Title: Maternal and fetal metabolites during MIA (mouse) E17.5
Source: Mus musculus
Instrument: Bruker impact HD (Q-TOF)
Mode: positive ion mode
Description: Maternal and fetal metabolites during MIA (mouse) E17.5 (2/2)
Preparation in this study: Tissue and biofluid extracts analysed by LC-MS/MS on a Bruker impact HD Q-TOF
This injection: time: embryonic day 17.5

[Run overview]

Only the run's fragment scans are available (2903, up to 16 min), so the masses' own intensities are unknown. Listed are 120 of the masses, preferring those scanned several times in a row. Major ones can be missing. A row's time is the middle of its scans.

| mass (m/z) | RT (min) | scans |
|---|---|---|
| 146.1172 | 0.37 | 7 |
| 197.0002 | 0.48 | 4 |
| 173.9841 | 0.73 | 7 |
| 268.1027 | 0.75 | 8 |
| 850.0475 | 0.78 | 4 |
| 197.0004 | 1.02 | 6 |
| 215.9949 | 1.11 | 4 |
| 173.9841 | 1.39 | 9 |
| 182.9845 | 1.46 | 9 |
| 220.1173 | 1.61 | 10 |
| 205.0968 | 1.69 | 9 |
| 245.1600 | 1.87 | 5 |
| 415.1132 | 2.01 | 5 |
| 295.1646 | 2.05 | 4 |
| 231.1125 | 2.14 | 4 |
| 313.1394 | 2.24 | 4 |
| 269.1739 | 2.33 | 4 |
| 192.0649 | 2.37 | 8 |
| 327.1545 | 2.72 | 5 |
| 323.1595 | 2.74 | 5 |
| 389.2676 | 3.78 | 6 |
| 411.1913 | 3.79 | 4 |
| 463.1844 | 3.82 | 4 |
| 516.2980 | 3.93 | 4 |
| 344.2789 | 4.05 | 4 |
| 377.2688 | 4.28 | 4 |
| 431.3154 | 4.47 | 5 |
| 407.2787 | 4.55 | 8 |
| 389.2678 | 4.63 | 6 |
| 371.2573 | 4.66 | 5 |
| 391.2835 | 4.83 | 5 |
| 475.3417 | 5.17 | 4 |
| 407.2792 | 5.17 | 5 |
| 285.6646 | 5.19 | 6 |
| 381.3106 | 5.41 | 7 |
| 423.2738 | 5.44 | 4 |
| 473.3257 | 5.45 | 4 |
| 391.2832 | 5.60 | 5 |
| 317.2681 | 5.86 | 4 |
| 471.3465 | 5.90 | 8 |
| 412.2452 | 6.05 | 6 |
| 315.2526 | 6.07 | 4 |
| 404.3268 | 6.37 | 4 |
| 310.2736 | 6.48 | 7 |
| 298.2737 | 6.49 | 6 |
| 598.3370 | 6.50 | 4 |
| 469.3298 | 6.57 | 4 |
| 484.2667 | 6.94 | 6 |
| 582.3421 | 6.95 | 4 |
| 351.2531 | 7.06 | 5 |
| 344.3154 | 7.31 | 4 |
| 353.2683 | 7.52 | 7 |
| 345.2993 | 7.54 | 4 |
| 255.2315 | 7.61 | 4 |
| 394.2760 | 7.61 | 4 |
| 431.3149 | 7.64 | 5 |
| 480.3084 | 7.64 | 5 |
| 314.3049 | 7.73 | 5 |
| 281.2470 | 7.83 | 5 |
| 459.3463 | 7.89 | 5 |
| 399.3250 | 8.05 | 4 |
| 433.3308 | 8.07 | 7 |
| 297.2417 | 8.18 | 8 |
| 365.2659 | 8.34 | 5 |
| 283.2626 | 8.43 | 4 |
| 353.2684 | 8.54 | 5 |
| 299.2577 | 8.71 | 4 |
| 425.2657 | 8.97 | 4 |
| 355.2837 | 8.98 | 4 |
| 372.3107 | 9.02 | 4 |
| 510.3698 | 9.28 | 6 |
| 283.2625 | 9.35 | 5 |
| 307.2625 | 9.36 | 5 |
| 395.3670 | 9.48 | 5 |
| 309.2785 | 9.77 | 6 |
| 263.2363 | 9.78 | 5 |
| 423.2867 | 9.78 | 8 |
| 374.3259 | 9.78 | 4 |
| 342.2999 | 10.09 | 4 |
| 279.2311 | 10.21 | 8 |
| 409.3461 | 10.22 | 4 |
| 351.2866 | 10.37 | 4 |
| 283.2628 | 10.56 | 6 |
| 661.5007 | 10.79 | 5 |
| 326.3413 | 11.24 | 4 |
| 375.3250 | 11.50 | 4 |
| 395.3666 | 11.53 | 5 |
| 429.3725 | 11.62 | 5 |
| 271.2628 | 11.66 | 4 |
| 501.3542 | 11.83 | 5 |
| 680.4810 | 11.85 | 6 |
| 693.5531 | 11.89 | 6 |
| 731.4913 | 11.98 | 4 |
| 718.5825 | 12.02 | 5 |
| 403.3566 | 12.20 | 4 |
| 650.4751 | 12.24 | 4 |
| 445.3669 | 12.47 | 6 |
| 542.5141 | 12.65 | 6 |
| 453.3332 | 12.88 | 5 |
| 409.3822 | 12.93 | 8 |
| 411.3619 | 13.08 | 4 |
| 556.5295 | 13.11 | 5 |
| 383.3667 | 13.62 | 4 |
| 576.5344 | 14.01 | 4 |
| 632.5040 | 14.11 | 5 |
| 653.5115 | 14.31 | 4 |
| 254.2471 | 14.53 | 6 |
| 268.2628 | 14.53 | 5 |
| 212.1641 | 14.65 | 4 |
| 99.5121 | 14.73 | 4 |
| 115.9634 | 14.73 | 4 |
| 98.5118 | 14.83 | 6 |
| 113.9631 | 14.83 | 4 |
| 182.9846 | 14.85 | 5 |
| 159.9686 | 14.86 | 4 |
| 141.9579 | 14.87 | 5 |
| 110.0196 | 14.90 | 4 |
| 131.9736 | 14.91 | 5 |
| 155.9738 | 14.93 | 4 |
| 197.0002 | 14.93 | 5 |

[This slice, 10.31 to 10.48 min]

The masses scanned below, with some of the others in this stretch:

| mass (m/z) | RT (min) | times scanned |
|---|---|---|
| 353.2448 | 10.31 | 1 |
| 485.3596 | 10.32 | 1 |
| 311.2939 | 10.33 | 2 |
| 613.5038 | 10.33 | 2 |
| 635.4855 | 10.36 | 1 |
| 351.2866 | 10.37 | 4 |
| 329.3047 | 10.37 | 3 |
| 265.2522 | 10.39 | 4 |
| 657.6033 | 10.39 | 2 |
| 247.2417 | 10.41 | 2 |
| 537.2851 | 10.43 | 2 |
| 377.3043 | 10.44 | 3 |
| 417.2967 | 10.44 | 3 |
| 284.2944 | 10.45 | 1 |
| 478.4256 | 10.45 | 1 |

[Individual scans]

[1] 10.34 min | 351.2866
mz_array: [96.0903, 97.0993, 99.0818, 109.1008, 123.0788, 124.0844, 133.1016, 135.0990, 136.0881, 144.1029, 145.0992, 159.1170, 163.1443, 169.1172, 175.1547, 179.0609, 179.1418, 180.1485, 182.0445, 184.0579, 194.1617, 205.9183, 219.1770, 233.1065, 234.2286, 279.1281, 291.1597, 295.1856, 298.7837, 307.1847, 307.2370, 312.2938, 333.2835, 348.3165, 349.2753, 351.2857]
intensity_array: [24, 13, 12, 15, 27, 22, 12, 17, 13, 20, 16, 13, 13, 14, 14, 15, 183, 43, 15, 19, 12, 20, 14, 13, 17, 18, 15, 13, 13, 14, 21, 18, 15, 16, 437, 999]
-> Composition C20H40NaO3+; not identified further. Another ion of the same compound would help confirm this.

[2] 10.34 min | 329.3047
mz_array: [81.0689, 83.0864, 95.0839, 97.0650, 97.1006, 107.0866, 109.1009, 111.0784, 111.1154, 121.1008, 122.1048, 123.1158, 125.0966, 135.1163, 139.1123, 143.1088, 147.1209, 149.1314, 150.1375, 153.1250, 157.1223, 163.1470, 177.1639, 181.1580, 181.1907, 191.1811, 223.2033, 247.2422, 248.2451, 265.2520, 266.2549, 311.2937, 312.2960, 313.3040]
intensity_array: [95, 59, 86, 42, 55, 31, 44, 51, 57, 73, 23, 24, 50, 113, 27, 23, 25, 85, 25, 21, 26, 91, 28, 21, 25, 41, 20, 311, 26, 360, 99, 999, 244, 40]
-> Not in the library, but it fragments like Methyl 12-hydroxyoctadecanoate (CCCCCCC(O)CCCCCCCCCCC(=O)OC) offset by +14.0157 = +CH2. So [M+H]+ of C20H40O3. Likely change: one more CH2 (methylated form or homolog). The link is tentative.
Annotated peaks:
- 311.2937: C20H39O2+ (H2O lost)
- 265.2520: C18H33O+
- 247.2422: C18H31+
- 177.1639: C13H21+
- 163.1470: C12H19+
- 157.1223: C9H17O2+
- 149.1314: C11H17+
- 135.1163: C10H15+
- 125.0966: C8H13O+
- 123.1158: C9H15+
- 121.1008: C9H13+
- 111.1154: C8H15+
- 109.1009: C8H13+
- 97.1006: C7H13+
- 97.0650: C6H9O+
- 81.0689: C6H9+

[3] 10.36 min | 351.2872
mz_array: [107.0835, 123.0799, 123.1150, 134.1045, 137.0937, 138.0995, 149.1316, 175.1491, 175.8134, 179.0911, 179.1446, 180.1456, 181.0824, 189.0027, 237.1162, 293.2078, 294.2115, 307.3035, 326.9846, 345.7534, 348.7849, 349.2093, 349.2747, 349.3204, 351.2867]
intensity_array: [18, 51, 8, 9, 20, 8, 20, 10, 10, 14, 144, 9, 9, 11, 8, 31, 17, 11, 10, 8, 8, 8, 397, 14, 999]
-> Appears at about the same time as scan 2, and the two masses fit one molecule, C20H40O3, as [M+H]+ there and [M+Na]+ here. Going by this scan only: By mass alone: 149.1316 C11H17+, 123.0799 C8H11O+.

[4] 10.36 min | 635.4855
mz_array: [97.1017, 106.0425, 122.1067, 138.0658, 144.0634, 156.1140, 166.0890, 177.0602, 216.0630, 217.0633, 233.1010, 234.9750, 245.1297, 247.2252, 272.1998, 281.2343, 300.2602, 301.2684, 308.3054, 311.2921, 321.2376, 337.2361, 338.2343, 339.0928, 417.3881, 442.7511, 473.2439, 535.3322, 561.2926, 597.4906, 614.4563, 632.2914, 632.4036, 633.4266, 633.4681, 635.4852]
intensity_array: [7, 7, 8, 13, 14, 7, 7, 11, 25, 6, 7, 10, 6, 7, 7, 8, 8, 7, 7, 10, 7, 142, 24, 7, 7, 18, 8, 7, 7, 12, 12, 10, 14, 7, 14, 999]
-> Best ion formula, uncertain: C36H68NaO7+. Confidence 0.81.
Annotated peaks:
- 635.4852: precursor
- 337.2361: C20H33O4+
- 321.2376: C18H34NaO3+
- 311.2921: C20H39O2+
- 247.2252: C14H31O3+
- 233.1010: C10H17O6+
- 216.0630: C9H12O6+•
- 97.1017: C7H13+

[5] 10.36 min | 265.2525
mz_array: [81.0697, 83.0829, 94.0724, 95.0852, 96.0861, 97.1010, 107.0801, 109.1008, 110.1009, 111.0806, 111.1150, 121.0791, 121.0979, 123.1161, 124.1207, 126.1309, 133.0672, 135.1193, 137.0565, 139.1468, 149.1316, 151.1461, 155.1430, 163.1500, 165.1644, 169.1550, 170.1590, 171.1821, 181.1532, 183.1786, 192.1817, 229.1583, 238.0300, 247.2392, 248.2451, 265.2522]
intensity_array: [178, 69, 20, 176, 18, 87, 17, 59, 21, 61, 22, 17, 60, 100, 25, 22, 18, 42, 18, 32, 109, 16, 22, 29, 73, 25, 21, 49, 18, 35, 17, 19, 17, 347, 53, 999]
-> Composition C18H33O+; not identified further. Confidence 0.98. Likely class: Fatty Acyls. This scan alone may not settle the call.
Annotated peaks:
- 265.2522: precursor
- 155.1430: C10H19O+
- 149.1316: C11H17+
- 139.1468: C10H19+
- 123.1161: C9H15+
- 111.0806: C7H11O+
- 109.1008: C8H13+
- 97.1010: C7H13+
- 95.0852: C7H11+
- 81.0697: C6H9+

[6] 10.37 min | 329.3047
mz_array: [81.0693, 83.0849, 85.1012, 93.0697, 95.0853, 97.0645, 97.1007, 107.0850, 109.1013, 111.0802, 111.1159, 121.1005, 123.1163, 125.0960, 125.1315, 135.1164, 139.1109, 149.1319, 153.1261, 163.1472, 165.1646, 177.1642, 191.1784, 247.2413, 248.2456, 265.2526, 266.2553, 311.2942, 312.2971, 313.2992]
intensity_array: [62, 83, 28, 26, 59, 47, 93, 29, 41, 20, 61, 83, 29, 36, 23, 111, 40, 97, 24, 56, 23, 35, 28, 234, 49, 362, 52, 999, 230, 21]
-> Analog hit: Methyl 12-hydroxyoctadecanoate | CCCCCCC(O)CCCCCCCCCCC(=O)OC | [M+H]+ | delta +14.0157 | +CH2. Likely C20H40O3, observed as [M+H]+. Probably one more CH2 (methylated form or homolog); the site is not known. The formula is firmer than the structure.
Annotated peaks:
- 311.2942: C20H39O2+ (H2O lost)
- 265.2526: C18H33O+
- 247.2413: C18H31+
- 163.1472: C12H19+
- 153.1261: C10H17O+
- 149.1319: C11H17+
- 139.1109: C9H15O+
- 135.1164: C10H15+
- 125.1315: C9H17+
- 125.0960: C8H13O+
- 123.1163: C9H15+
- 121.1005: C9H13+
- 111.1159: C8H15+
- 111.0802: C7H11O+
- 109.1013: C8H13+
- 107.0850: C8H11+
- 97.1007: C7H13+
- 97.0645: C6H9O+
- 95.0853: C7H11+
- 85.1012: C6H13+
- 83.0849: C6H11+
- 81.0693: C6H9+

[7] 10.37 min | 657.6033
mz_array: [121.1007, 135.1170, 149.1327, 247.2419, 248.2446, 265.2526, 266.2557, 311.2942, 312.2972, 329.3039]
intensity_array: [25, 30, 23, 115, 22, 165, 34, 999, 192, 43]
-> Elutes with scan 2, and the two masses fit one molecule, C20H40O3, as [M+H]+ there and [2M+H]+ here. So this ion is probably C40H81O6+.
Annotated peaks:
- 329.3039: C20H41O3+
- 311.2942: C20H39O2+
- 265.2526: C18H33O+
- 247.2419: C18H31+

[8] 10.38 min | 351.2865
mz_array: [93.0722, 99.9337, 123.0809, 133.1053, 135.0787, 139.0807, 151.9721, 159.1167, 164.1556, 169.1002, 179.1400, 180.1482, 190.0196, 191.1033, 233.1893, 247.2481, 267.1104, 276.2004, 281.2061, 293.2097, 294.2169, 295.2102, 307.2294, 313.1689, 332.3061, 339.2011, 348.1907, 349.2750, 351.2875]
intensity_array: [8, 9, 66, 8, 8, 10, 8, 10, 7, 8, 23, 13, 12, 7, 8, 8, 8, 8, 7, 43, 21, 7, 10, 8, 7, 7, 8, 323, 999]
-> Comes out with scan 2, and the two masses fit one molecule, C20H40O3, as [M+H]+ there and [M+Na]+ here. That would make the ion C20H40NaO3+.

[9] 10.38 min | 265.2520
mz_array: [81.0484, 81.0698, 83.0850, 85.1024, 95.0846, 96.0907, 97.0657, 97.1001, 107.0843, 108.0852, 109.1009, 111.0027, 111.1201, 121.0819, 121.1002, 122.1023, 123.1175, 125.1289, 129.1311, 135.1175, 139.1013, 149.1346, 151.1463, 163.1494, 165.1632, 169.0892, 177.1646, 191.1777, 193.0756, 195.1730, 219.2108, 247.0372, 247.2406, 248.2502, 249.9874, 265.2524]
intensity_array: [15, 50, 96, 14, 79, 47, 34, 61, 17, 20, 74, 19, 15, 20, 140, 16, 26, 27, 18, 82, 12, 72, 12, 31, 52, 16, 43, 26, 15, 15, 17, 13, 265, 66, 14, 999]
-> Composition C18H33O+; not identified further. Confidence 1.00. Likely class: Fatty Acyls.
Annotated peaks:
- 265.2524: precursor
- 247.2406: C18H31+ (H2O lost)
- 219.2108: C16H27+ (C2H6O lost)
- 195.1730: C13H23O+ (C5H10 lost)
- 165.1632: C12H21+
- 121.1002: C9H13+
- 109.1009: C8H13+
- 107.0843: C8H11+
- 97.1001: C7H13+
- 95.0846: C7H11+
- 83.0850: C6H11+
- 81.0698: C6H9+

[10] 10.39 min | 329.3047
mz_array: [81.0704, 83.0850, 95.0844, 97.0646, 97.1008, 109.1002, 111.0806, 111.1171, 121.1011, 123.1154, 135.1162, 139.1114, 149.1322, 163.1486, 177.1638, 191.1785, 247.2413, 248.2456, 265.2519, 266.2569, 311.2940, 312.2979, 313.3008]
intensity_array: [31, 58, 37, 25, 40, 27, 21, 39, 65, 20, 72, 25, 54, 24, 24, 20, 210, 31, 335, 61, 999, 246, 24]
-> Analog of Methyl 12-hydroxyoctadecanoate (CCCCCCC(O)CCCCCCCCCCC(=O)OC); mass difference +14.0157, +CH2. Likely C20H40O3, observed as [M+H]+. Likely change: one more CH2 (methylated form or homolog). The scaffold is a hypothesis.
Annotated peaks:
- 311.2940: C20H39O2+ (H2O lost)
- 265.2519: C18H33O+
- 247.2413: C18H31+
- 177.1638: C13H21+
- 149.1322: C11H17+
- 139.1114: C9H15O+
- 135.1162: C10H15+
- 123.1154: C9H15+
- 121.1011: C9H13+
- 111.1171: C8H15+
- 111.0806: C7H11O+
- 109.1002: C8H13+
- 97.1008: C7H13+
- 97.0646: C6H9O+
- 95.0844: C7H11+
- 83.0850: C6H11+
- 81.0704: C6H9+

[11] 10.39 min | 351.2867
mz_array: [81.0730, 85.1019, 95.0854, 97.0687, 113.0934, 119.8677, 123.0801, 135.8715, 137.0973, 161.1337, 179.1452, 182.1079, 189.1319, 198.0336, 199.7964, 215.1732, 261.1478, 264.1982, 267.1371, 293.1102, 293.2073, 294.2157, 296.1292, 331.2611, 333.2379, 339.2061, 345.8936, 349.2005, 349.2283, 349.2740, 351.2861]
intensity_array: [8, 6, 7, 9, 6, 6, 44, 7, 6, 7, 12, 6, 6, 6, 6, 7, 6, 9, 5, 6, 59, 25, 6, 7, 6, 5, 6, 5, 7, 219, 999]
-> Comes out with scan 2, and the two masses fit one molecule, C20H40O3, as [M+H]+ there and [M+Na]+ here. The ion is then C20H40NaO3+.

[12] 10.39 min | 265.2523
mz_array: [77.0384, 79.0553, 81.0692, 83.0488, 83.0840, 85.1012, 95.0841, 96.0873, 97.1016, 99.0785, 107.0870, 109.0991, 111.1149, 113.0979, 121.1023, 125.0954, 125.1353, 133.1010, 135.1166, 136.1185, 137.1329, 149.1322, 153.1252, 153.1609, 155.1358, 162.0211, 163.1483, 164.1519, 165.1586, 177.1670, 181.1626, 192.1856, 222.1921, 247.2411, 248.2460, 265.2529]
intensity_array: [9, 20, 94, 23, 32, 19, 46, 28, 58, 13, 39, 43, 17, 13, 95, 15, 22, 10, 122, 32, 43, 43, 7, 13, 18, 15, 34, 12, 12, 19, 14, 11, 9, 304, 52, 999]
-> Composition C18H33O+; not identified further. This scan alone may not settle the call. Confidence 0.98.
Annotated peaks:
- 265.2529: precursor
- 247.2411: C18H31+ (H2O lost)
- 163.1483: C12H19+
- 149.1322: C11H17+
- 137.1329: C10H17+
- 135.1166: C10H15+
- 125.0954: C8H13O+
- 97.1016: C7H13+
- 85.1012: C6H13+
- 83.0488: C5H7O+
- 81.0692: C6H9+

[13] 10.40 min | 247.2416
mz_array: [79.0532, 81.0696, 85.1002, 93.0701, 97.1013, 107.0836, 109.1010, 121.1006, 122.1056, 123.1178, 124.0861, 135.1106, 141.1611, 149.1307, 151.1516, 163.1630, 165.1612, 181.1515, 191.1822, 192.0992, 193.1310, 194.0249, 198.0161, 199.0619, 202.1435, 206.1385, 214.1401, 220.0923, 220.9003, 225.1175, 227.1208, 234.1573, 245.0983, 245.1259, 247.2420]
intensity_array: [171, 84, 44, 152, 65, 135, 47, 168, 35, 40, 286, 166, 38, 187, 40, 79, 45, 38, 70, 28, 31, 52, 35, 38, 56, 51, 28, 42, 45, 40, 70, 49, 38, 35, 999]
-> Best ion formula, uncertain: C18H31+.

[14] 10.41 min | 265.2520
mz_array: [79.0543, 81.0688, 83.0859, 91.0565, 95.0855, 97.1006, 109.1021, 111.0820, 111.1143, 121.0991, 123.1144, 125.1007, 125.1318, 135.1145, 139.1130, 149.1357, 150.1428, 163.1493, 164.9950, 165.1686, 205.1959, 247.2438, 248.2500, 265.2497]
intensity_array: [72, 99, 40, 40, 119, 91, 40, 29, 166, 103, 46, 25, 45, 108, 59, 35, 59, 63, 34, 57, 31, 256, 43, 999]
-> By mass alone: 125.1318 C9H17+, 97.1006 C7H13+, 95.0855 C7H11+, 83.0859 C6H11+, 79.0543 C6H7+.

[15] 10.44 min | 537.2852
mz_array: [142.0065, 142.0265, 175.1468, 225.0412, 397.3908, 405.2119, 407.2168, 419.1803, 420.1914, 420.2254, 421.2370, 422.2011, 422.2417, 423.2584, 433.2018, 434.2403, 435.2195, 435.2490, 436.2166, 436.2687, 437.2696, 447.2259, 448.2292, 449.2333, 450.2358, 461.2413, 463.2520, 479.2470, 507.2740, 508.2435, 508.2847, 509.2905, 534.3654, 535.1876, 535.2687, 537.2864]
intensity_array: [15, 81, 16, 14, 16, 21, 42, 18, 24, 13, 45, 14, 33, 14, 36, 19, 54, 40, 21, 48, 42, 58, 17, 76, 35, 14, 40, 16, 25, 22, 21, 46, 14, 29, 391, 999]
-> Best ion formula, uncertain: C33H37N4O3+.

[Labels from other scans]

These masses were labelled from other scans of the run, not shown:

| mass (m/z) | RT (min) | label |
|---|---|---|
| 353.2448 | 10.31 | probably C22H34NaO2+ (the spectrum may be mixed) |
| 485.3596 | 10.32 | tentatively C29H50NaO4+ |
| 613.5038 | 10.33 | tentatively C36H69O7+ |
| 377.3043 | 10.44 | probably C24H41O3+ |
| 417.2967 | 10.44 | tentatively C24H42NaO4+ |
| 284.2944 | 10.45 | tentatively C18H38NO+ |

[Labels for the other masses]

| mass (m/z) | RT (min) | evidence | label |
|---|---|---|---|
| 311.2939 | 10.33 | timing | probably [M+H-H2O]+ of the molecule that gives 329.3047 (C20H40O3) |
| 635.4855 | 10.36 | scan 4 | tentatively C36H68NaO7+ |
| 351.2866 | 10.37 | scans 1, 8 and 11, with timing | probably [M+Na]+ of the molecule that gives 329.3047 (C20H40O3) |
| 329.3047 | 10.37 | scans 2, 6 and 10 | probably C20H40O3 [M+H]+ |
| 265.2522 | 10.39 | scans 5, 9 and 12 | probably C18H33O+ |
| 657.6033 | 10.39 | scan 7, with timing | probably [2M+H]+ of the molecule that gives 329.3047 (C20H40O3) |
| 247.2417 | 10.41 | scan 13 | tentatively C18H31+ |
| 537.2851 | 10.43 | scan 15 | tentatively C33H37N4O3+ |
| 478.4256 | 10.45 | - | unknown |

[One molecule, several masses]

- At 10.37 min, 4 masses probably come from one molecule, C20H40O3: 329.3047 [M+H]+, 351.2866 [M+Na]+, 311.2939 [M+H-H2O]+ and 657.6033 [2M+H]+.